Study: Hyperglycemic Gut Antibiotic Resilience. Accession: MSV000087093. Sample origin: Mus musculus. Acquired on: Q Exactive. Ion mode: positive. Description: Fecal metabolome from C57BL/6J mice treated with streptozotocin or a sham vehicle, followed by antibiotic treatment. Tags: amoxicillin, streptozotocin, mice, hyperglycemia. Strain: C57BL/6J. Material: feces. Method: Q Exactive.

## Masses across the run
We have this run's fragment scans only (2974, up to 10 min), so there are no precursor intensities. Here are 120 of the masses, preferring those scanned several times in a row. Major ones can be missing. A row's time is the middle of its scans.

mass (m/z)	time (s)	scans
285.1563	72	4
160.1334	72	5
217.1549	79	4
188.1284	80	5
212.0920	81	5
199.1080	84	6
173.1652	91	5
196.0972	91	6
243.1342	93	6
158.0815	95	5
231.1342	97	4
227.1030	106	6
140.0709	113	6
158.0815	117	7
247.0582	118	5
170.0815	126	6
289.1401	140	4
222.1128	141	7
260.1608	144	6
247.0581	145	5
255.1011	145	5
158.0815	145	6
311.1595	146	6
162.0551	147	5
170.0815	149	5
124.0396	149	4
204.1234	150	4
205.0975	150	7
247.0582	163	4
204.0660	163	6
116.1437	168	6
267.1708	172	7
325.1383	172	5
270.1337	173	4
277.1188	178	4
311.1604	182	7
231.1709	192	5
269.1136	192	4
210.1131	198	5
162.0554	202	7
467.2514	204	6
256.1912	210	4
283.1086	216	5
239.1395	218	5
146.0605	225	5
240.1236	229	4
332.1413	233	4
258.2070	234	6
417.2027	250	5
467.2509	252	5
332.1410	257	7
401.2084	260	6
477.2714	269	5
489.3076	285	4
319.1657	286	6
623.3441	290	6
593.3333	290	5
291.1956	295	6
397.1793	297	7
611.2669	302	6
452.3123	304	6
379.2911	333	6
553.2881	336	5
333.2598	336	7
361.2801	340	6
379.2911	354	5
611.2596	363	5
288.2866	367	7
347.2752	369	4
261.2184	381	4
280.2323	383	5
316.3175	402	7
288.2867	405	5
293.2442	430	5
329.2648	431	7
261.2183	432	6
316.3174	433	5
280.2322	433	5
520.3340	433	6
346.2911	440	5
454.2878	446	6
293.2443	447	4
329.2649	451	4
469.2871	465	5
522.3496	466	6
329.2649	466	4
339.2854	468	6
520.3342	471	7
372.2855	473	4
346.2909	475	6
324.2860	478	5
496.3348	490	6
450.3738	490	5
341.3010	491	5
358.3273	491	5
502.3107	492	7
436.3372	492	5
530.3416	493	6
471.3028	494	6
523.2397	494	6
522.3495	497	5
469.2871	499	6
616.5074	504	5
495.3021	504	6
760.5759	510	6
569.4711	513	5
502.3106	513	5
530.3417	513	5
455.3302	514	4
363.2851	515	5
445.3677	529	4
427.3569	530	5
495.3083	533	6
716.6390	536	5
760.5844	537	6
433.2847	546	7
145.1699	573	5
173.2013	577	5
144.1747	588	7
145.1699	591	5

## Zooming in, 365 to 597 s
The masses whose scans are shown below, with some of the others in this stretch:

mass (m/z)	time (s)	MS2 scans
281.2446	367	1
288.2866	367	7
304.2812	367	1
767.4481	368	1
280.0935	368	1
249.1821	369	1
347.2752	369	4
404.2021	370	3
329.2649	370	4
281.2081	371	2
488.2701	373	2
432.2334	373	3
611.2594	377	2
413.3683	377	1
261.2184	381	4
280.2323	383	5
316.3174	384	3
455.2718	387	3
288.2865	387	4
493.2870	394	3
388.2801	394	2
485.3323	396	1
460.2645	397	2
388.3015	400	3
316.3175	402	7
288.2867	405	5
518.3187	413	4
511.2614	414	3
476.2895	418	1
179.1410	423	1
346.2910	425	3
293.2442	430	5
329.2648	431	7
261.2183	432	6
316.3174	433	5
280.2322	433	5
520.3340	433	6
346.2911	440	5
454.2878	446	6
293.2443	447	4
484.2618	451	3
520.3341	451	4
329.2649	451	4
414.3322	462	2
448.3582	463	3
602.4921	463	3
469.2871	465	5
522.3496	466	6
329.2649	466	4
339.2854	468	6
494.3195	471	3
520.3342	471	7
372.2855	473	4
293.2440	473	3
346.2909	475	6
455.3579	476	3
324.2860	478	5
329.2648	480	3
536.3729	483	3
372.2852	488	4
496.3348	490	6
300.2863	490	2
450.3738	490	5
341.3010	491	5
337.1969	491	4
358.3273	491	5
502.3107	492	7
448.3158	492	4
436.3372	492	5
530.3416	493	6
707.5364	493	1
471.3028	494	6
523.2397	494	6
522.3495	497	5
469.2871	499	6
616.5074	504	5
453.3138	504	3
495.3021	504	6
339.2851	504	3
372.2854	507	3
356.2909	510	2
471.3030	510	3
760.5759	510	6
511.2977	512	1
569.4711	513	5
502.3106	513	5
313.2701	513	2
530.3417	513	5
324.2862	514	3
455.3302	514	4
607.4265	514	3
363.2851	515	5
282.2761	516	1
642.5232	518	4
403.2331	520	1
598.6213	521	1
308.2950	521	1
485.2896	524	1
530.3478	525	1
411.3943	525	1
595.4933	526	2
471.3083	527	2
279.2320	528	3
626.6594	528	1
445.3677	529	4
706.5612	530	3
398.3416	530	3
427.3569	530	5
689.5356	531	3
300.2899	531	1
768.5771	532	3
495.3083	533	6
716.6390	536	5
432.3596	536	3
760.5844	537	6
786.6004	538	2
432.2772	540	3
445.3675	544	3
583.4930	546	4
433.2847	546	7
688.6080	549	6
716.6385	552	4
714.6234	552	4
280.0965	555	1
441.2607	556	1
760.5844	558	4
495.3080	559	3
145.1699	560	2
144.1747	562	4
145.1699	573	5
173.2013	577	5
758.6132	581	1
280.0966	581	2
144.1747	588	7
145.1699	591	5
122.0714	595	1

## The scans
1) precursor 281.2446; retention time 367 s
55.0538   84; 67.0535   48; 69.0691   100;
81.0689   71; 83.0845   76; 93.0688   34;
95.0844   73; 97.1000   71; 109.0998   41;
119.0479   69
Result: Low-mass fragments fit 69.0691 C5H9+, 67.0535 C5H7+, 55.0538 C4H7+.

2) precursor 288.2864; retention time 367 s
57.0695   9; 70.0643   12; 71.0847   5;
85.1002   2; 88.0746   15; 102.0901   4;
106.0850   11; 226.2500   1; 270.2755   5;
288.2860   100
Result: Precursor loses H2O to 270.2755. Low-mass fragments fit 71.0847 C5H11+, 70.0643 C4H8N+, 57.0695 C4H9+. Possible markers: 70.0643 (proline immonium).

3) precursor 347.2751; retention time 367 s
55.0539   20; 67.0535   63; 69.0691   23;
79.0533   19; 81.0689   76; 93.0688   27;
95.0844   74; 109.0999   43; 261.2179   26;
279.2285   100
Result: Low-mass fragments fit 69.0691 C5H9+, 67.0535 C5H7+, 55.0539 C4H7+.

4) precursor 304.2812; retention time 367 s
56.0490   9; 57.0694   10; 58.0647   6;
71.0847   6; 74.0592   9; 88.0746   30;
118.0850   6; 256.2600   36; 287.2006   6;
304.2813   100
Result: Low-mass fragments fit 74.0592 C3H8NO+, 71.0847 C5H11+, 58.0647 C3H8N+, 57.0694 C4H9+, 56.0490 C3H6N+.

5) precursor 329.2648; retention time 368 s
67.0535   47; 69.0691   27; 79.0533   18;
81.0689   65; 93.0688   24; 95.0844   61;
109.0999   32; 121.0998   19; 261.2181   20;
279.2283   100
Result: Low-mass fragments fit 69.0691 C5H9+, 67.0535 C5H7+.

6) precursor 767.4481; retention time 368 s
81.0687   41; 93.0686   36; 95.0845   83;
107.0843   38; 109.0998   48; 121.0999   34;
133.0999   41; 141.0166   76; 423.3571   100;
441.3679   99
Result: Unassigned.

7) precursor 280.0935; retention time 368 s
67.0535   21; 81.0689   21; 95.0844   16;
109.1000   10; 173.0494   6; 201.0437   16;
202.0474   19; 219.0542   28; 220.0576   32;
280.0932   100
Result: Ion formula probably C8H20NNaO6P+. The call may need more than this one scan.

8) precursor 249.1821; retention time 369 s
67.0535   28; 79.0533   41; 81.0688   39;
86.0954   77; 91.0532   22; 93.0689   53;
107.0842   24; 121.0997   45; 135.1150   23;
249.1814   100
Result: Ion formula probably C11H25N2O4+. The call may need more than this one scan.

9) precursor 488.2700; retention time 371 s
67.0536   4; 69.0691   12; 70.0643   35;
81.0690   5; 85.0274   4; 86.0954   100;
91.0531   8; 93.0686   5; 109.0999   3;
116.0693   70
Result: Low-mass fragments fit 81.0690 C6H9+, 70.0643 C4H8N+, 69.0691 C5H9+. Possible markers: 70.0643 (proline immonium).

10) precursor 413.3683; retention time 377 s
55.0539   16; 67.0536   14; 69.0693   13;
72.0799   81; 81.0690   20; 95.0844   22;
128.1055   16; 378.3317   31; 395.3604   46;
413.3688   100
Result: Precursor loses H2O + NH3 to 378.3317. Low-mass fragments fit 81.0690 C6H9+, 72.0799 C4H10N+, 69.0693 C5H9+, 67.0536 C5H7+, 55.0539 C4H7+.

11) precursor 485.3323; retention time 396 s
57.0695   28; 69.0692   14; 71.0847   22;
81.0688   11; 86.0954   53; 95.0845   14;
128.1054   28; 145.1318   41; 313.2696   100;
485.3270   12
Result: Ion formula probably C22H50N2O7P+. This ion alone may not settle the call.

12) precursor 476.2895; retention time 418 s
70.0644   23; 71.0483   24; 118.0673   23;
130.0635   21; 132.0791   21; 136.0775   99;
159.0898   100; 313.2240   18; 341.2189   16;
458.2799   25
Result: Precursor loses H2O to 458.2799. Low-mass fragments fit 70.0644 C4H8N+. Possible markers: 70.0644 (proline immonium).

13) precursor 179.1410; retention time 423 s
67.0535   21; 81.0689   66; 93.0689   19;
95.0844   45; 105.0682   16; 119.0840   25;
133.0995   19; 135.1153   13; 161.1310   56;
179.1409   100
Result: Precursor loses H2O to 161.1310, C2H6O to 133.0995. Low-mass fragments fit 67.0535 C5H7+.

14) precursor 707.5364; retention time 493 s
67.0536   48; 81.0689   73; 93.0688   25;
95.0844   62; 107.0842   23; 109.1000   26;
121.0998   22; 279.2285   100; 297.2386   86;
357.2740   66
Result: Low-mass fragments fit 67.0536 C5H7+.

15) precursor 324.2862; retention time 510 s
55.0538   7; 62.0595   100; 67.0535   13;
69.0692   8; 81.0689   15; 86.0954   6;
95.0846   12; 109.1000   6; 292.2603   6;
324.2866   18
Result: Low-mass fragments fit 69.0692 C5H9+, 67.0535 C5H7+, 62.0595 C2H8NO+, 55.0538 C4H7+.

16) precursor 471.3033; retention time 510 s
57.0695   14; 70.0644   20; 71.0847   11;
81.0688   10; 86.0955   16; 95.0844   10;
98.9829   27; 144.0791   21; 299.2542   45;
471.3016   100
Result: Low-mass fragments fit 86.0955 C5H12N+, 71.0847 C5H11+, 70.0644 C4H8N+, 57.0695 C4H9+. Possible markers: 70.0644 (proline immonium).

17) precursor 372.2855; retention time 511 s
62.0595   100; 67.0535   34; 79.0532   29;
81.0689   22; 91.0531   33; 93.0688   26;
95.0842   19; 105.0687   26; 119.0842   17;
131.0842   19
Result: Low-mass fragments fit 67.0535 C5H7+, 62.0595 C2H8NO+.

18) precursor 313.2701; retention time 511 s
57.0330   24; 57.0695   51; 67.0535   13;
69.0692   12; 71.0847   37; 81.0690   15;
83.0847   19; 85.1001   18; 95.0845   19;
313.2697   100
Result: Low-mass fragments fit 83.0847 C6H11+, 81.0690 C6H9+, 71.0847 C5H11+, 69.0692 C5H9+, 67.0535 C5H7+, 57.0695 C4H9+, 57.0330 C3H5O+.

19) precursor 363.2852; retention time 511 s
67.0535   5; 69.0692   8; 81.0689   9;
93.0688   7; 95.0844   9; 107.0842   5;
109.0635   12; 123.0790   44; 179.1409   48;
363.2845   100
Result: Ion formula probably C21H40NaO3+. This ion alone may not settle the call.
Peaks: 67.0535 C5H7+ | 69.0692 C5H9+ | 81.0689 C6H9+ | 123.0790 C6H12NaO+ | 179.1409 C10H20NaO+ | 363.2845 C21H40NaO3+ (precursor)

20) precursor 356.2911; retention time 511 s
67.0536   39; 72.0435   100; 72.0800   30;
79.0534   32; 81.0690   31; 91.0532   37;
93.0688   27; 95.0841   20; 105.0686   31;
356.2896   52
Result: Low-mass fragments fit 81.0690 C6H9+, 79.0534 C6H7+, 72.0800 C4H10N+, 72.0435 C3H6NO+, 67.0536 C5H7+.

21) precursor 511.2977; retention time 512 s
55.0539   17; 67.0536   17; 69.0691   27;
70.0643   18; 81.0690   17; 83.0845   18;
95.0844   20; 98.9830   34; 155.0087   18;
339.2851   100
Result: Low-mass fragments fit 81.0690 C6H9+, 70.0643 C4H8N+, 69.0691 C5H9+, 67.0536 C5H7+, 55.0539 C4H7+. Possible markers: 70.0643 (proline immonium).

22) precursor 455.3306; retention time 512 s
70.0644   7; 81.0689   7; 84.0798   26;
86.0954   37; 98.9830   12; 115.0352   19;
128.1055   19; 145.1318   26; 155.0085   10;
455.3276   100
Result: Low-mass fragments fit 70.0644 C4H8N+. Possible markers: 70.0644 (proline immonium).

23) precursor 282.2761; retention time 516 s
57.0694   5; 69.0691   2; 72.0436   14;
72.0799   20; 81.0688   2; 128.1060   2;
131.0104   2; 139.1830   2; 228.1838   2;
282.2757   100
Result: Low-mass fragments fit 72.0799 C4H10N+, 72.0436 C3H6NO+, 69.0691 C5H9+, 57.0694 C4H9+.

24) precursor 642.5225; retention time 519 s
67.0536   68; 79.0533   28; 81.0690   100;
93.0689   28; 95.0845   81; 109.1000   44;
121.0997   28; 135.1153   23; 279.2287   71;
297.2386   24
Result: Low-mass fragments fit 81.0690 C6H9+, 79.0533 C6H7+, 67.0536 C5H7+.

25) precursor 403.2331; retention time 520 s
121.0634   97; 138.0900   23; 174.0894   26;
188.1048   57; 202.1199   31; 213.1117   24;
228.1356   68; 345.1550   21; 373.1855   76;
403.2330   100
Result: No confident match or formula.

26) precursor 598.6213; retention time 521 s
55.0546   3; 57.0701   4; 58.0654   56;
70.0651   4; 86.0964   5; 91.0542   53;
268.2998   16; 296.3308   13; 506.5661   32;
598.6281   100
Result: Low-mass fragments fit 91.0542 C7H7+, 86.0964 C5H12N+, 70.0651 C4H8N+, 58.0654 C3H8N+, 57.0701 C4H9+, 55.0546 C4H7+. Possible markers: 91.0542 (benzyl or tropylium).

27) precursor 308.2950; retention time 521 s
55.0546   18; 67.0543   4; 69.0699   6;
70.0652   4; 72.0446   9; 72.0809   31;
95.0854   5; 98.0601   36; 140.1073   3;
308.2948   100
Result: Probably FA 16:1 amide of pyrrolidine, C20H37NO, as [M+H]+.
Peaks: 55.0546 C4H7+ | 67.0543 C5H7+ | 69.0699 C5H9+ | 70.0652 C4H8N+ | 72.0446 C3H6NO+ | 72.0809 C4H10N+ | 95.0854 C7H11+ | 98.0601 C5H8NO+ | 140.1073 C8H14NO+ | 308.2948 C20H38NO+ (precursor)

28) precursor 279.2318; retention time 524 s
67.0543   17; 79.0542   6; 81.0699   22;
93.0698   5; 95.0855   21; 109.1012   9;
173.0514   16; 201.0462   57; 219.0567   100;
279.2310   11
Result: Ion formula C18H31O2+; adduct and structure open. May be an in-source fragment.

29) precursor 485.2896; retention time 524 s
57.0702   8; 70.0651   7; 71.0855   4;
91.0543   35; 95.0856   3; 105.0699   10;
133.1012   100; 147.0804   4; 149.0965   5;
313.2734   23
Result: Likely CCCc1ccc(C2OC(C(O)CO)C3OC(c4ccc(CCC)cc4)OC(CCC)C3O2)cc1 (C29H40O6, [M+H]+). Likely class: Benzene and substituted derivatives.
Peaks: 57.0702 C4H9+ | 71.0855 C5H11+ | 91.0543 C7H7+ benzyl/tropylium | 105.0699 C8H9+ | 133.1012 C10H13+ | 149.0965 C10H13O+
Candidates for C29H40O6 [M+H]+, with the chance of each: CCCc1ccc(C2OC(C(O)CO)C3OC(c4ccc(CCC)cc4)OC(CCC)C3O2)cc1 0.84 | other 0.16

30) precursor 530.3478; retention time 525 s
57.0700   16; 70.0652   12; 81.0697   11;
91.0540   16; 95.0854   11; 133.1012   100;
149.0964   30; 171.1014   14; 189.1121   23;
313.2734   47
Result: Ion C31H48NO6+, likely [M+NH4]+ of C31H44O6; structure open. Likely class: Benzene and substituted derivatives.
Peaks: 57.0700 C4H9+ | 81.0697 C6H9+ | 91.0540 C7H7+ | 95.0854 C7H11+ | 133.1012 C10H13+ | 149.0964 C10H13O+ | 171.1014 C9H15O3+ | 189.1121 C9H17O4+ | 313.2734 C19H37O3+

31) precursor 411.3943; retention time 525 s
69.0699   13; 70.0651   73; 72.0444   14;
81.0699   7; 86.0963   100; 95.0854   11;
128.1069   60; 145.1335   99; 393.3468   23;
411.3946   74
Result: Low-mass fragments fit 95.0854 C7H11+, 86.0963 C5H12N+, 81.0699 C6H9+, 72.0444 C3H6NO+, 70.0651 C4H8N+, 69.0699 C5H9+. Possible markers: 86.0963 (leucine or isoleucine immonium), 70.0651 (proline immonium). Formula candidates: C25H51N2O2+, score 0.48.

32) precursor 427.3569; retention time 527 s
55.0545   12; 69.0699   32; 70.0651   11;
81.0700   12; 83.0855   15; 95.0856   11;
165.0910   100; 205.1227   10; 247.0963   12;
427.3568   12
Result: Low-mass fragments fit 95.0856 C7H11+, 83.0855 C6H11+, 81.0700 C6H9+, 70.0651 C4H8N+, 69.0699 C5H9+, 55.0545 C4H7+.

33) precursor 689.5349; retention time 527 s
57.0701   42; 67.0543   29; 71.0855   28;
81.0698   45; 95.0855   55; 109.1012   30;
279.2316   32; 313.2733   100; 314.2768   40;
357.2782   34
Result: Formula candidates: C42H73O7+, score 0.87. If right, neutral C42H72O7, [M+H]+. Assuming C42H73O7+: assigned product ions: 357.2782 C24H37O2+, 313.2733 C19H37O3+, 279.2316 C18H31O2+, 109.1012 C8H13+, 95.0855 C7H11+, 81.0698 C6H9+, 71.0855 C5H11+, 67.0543 C5H7+, 57.0701 C4H9+.

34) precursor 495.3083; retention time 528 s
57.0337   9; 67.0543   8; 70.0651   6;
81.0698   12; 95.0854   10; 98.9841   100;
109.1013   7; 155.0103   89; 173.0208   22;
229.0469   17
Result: Ion C24H48O8P+, likely [M+H]+ of C24H47O8P; structure open. Likely class: Glycerophospholipids.
Peaks: 57.0337 C3H5O+ | 67.0543 C5H7+ | 81.0698 C6H9+ | 95.0854 C7H11+ | 98.9841 H4O4P+ | 109.1013 C8H13+ | 155.0103 C3H8O5P+ | 173.0208 C3H10O6P+ | 229.0469 C6H14O7P+

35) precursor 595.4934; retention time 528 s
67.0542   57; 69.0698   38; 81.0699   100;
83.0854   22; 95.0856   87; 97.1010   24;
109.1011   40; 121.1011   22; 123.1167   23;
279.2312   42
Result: Low-mass fragments fit 123.1167 C9H15+, 121.1011 C9H13+, 109.1011 C8H13+, 97.1010 C7H13+, 95.0856 C7H11+, 83.0854 C6H11+, 81.0699 C6H9+, 69.0698 C5H9+, 67.0542 C5H7+.

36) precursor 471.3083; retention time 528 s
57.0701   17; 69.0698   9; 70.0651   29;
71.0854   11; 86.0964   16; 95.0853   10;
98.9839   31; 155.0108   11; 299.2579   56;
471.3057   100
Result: Low-mass fragments fit 95.0853 C7H11+, 86.0964 C5H12N+, 71.0854 C5H11+, 70.0651 C4H8N+, 69.0698 C5H9+, 57.0701 C4H9+. Possible markers: 86.0964 (leucine or isoleucine immonium), 70.0651 (proline immonium).

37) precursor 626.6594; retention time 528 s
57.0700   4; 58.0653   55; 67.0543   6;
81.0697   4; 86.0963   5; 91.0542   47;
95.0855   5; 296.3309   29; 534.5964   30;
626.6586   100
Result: [M]+ of C44H84N; a weak lead is benzyl-methyl-dioctadecylazanium, CCCCCCCCCCCCCCCCCC[N+](C)(CCCCCCCCCCCCCCCCCC)Cc1ccccc1 or something close to it. Likely class: Benzene and substituted derivatives.
Peaks: 57.0700 C4H9+ | 58.0653 C3H8N+ | 67.0543 C5H7+ | 81.0697 C6H9+ | 86.0963 C5H12N+ | 91.0542 C7H7+ | 95.0855 C7H11+ | 296.3309 C20H42N+ | 534.5964 C37H76N+ (C7H8 lost) | 626.6586 C44H84N+ (precursor)

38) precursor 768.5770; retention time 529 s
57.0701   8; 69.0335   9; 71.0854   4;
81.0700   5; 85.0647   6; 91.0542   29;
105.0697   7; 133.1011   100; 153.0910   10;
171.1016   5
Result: Ion C47H78NO7+, likely [M+NH4]+ of C47H74O7; structure open.
Peaks: 57.0701 C4H9+ | 69.0335 C4H5O+ | 71.0854 C5H11+ | 81.0700 C6H9+ | 85.0647 C5H9O+ | 91.0542 C7H7+ | 105.0697 C8H9+ | 133.1011 C10H13+ | 153.0910 C9H13O2+ | 171.1016 C9H15O3+
Candidates for C47H74O7 [M+NH4]+, with the chance of each: CCCCCCCCCCCCCCCCCC(=O)OCC(O)C1OC(c2ccc(CCC)cc2)OC2C(CCC)OC(c3ccc(CCC)cc3)OC12 (in silico) 0.08 | CCCCCCCCCCCCCCCCCC(=O)OC(CO)C1OC(c2ccc(CCC)cc2)OC2C(CCC)OC(c3ccc(CCC)cc3)OC12 (in silico) 0.05 | other 0.87

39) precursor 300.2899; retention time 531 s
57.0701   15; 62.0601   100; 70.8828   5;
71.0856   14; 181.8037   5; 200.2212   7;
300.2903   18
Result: NAE 16:0, C18H37NO2, [M+H]+; N-acylethanolamine by its class-specific fragments.
Peaks: 57.0701 C4H9+ | 62.0601 C2H8NO+ | 71.0856 C5H11+ | 300.2903 C18H38NO2+ (precursor)

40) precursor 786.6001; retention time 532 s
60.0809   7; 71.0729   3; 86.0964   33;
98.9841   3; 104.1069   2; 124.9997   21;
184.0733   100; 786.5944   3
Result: phosphatidylcholine; PC 36:2; C44H84NO8P; [M+H]+.
Peaks: 60.0809 C3H10N+ | 86.0964 C5H12N+ | 124.9997 C2H6O4P+ | 184.0733 C5H15NO4P+ | 786.5944 C44H85NO8P+ (precursor)

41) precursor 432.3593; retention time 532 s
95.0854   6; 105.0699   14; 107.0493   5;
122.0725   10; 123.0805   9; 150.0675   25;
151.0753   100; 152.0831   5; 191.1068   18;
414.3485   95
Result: Level 4: C26H45N3O2 | [M+H]+.
Peaks: 95.0854 C7H11+ | 105.0699 C8H9+ | 107.0493 C7H7O+ | 123.0805 C8H11O+ | 150.0675 C9H10O2+• | 151.0753 C9H11O2+ | 191.1068 C12H15O2+ | 414.3485 C26H44N3O+ (H2O lost)

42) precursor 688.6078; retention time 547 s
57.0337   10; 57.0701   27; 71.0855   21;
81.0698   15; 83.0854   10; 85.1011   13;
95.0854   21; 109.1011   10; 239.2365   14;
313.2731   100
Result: Ion C40H82NO7+, likely [M+NH4]+ of C40H78O7; structure open.
Peaks: 57.0337 C3H5O+ | 57.0701 C4H9+ | 71.0855 C5H11+ | 81.0698 C6H9+ | 83.0854 C6H11+ | 85.1011 C6H13+ | 95.0854 C7H11+ | 109.1011 C8H13+ | 239.2365 C16H31O+ | 313.2731 C19H37O3+
Candidates for C40H78O7 [M+NH4]+, with the chance of each: CCCCCCCCCCCCCCCCCC(=O)OCC(O)COCC(O)COC(=O)CCCCCCCCCCCCCCC (in silico) 0.06 | CCCCCCCCCCCCCCCCCC(=O)OCC(COC(=O)CCCCCCCCCCCCCCC)OCC(O)CO 0.04 | CCCCCCCCCCCCCCCCCC(=O)OCC(CO)OC(CO)COC(=O)CCCCCCCCCCCCCCC 0.04 | other 0.86

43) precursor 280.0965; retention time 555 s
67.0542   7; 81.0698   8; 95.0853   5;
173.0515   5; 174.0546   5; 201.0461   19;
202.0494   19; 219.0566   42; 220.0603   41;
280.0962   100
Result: Probably not a sample metabolite as such: calcium adduct ion, CaC11H18N3O3+.

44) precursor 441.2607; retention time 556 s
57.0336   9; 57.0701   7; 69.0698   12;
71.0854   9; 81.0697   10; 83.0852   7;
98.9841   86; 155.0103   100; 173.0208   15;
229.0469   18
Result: Tentatively the lipid LPG O-14:1 (C20H41O8P, [M+H]+).
Peaks: 57.0336 C3H5O+ | 57.0701 C4H9+ | 69.0698 C5H9+ | 71.0854 C5H11+ | 81.0697 C6H9+ | 83.0852 C6H11+ | 98.9841 H4O4P+ | 155.0103 C3H8O5P+ | 173.0208 C3H10O6P+ | 229.0469 C6H14O7P+

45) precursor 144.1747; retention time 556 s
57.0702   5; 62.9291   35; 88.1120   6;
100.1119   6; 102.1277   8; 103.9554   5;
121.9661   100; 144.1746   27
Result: Ion formula probably C9H22N+. Some main peaks are unassigned, so the spectrum may be mixed.

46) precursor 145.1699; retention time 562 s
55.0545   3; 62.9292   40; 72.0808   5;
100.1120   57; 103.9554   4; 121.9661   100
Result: Ion C8H21N2+, likely [M+H]+ of C8H20N2; structure open. Some main peaks are unassigned, so the spectrum may be mixed.

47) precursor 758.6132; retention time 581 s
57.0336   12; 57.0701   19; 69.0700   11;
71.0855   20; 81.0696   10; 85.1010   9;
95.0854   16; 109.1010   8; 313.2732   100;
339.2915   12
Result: Formula candidates: C43H84NO9+, score 0.75. If right, neutral C43H83NO9, [M+H]+. Assuming C43H84NO9+: fragments: 313.2732 C19H37O3+, 109.1010 C8H13+, 95.0854 C7H11+, 85.1010 C6H13+, 81.0696 C6H9+, 71.0855 C5H11+, 69.0700 C5H9+, 57.0701 C4H9+, 57.0336 C3H5O+.

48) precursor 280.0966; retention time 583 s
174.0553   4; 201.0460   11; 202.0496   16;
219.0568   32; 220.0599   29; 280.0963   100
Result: Probably not a sample metabolite as such: calcium adduct ion, CaC11H18N3O3+.

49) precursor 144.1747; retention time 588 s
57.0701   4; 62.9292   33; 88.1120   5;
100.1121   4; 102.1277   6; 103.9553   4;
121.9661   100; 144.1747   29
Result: Ion formula probably C9H22N+. Some main peaks are unassigned, so the spectrum may be mixed.

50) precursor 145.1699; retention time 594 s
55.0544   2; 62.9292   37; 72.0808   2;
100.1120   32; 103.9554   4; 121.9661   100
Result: Ion C8H21N2+, likely [M+H]+ of C8H20N2; structure open. Some main peaks are unassigned, so the spectrum may be mixed.

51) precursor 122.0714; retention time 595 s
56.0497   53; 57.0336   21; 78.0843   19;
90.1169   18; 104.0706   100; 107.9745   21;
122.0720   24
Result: Ion formula C6H8N3+; adduct and structure open. This scan alone may not settle the call.

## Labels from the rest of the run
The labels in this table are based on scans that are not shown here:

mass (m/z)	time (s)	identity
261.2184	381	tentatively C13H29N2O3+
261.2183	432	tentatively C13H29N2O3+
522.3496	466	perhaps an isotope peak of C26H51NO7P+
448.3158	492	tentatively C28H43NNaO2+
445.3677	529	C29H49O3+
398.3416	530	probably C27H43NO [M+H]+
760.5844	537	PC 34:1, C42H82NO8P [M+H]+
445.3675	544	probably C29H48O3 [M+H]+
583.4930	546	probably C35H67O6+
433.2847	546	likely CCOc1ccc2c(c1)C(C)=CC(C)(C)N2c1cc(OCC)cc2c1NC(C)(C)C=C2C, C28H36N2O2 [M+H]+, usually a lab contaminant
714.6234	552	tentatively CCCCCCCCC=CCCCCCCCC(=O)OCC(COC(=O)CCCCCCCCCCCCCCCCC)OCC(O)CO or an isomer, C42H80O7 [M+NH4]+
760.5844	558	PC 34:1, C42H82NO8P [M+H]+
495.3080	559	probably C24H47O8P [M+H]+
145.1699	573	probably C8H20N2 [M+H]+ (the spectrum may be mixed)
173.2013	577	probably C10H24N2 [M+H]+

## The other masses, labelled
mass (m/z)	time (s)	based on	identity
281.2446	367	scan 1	unlabelled
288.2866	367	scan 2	unlabelled
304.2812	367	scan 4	unlabelled
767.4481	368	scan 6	unlabelled
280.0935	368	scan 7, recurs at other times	tentatively C8H20NNaO6P+ (perhaps background, or a peak's tail)
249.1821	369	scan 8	tentatively C11H25N2O4+
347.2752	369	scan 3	unlabelled
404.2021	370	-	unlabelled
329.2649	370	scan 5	unlabelled
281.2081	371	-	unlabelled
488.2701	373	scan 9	unlabelled
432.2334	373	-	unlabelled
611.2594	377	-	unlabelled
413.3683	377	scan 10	unlabelled
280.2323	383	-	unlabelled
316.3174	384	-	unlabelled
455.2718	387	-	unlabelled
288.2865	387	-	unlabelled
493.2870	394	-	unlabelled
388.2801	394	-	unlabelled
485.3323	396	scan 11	tentatively C22H50N2O7P+
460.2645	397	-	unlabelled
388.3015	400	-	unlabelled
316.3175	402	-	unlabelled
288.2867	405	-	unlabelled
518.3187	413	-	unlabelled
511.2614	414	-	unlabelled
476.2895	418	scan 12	unlabelled
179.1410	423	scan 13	unlabelled
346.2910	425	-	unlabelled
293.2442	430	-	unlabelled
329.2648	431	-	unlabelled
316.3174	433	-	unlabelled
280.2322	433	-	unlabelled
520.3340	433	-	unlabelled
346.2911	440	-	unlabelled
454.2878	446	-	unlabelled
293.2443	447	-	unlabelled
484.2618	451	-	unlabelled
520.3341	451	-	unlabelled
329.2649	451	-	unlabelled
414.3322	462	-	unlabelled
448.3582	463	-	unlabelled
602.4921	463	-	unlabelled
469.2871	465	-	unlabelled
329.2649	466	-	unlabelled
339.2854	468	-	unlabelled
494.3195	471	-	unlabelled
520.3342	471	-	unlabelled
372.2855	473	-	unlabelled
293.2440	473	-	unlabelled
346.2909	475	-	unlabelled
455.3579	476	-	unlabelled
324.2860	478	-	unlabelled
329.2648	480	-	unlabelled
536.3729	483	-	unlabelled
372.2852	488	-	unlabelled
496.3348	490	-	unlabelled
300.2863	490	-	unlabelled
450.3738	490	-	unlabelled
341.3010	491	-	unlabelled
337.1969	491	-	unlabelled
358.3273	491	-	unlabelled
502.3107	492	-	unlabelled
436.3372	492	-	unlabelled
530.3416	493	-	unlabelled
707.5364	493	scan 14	unlabelled
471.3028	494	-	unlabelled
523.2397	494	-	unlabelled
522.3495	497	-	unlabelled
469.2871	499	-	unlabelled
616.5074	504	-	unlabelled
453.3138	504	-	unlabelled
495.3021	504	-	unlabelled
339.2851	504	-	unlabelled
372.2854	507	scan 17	unlabelled
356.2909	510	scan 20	unlabelled
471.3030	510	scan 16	unlabelled
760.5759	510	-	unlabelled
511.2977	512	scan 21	unlabelled
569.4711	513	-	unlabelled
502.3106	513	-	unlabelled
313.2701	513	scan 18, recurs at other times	unlabelled (perhaps background, or a peak's tail)
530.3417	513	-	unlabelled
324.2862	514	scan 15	unlabelled
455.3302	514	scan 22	unlabelled
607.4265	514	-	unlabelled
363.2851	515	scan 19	tentatively C21H40NaO3+
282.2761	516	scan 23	unlabelled
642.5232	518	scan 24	unlabelled
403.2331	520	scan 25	unlabelled
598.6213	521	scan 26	unlabelled
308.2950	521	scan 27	likely FA 16:1 amide of pyrrolidine, C20H37NO [M+H]+
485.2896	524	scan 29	likely CCCc1ccc(C2OC(C(O)CO)C3OC(c4ccc(CCC)cc4)OC(CCC)C3O2)cc1, C29H40O6 [M+H]+
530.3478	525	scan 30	probably C31H44O6 [M+NH4]+
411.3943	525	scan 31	unlabelled
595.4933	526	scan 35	unlabelled
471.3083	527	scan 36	unlabelled
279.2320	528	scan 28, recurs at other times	probably C18H31O2+ (perhaps background, or a peak's tail)
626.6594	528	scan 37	tentatively benzyl-methyl-dioctadecylazanium or an isomer, C44H84N [M]+, usually a lab contaminant
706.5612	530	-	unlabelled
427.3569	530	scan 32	unlabelled
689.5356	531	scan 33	unlabelled
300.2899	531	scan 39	NAE 16:0, C18H37NO2 [M+H]+
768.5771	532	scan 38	probably C47H74O7 [M+NH4]+
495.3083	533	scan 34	probably C24H47O8P [M+H]+
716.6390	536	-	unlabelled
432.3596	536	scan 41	probably C26H45N3O2 [M+H]+
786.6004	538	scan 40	PC 36:2, C44H84NO8P [M+H]+
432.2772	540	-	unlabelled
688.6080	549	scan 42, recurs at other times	probably C40H78O7 [M+NH4]+ (perhaps background, or a peak's tail)
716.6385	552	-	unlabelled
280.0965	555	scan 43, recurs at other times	probably a calcium adduct ion (perhaps background, or a peak's tail)
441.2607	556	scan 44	tentatively LPG O-14:1, C20H41O8P [M+H]+
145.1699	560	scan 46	probably C8H20N2 [M+H]+ (the spectrum may be mixed)
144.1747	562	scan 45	tentatively C9H22N+ (the spectrum may be mixed)
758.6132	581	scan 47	unlabelled
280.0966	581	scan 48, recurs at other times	probably a calcium adduct ion (perhaps background, or a peak's tail)
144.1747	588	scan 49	tentatively C9H22N+ (the spectrum may be mixed)
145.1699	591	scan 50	probably C8H20N2 [M+H]+ (the spectrum may be mixed)
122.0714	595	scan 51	probably C6H8N3+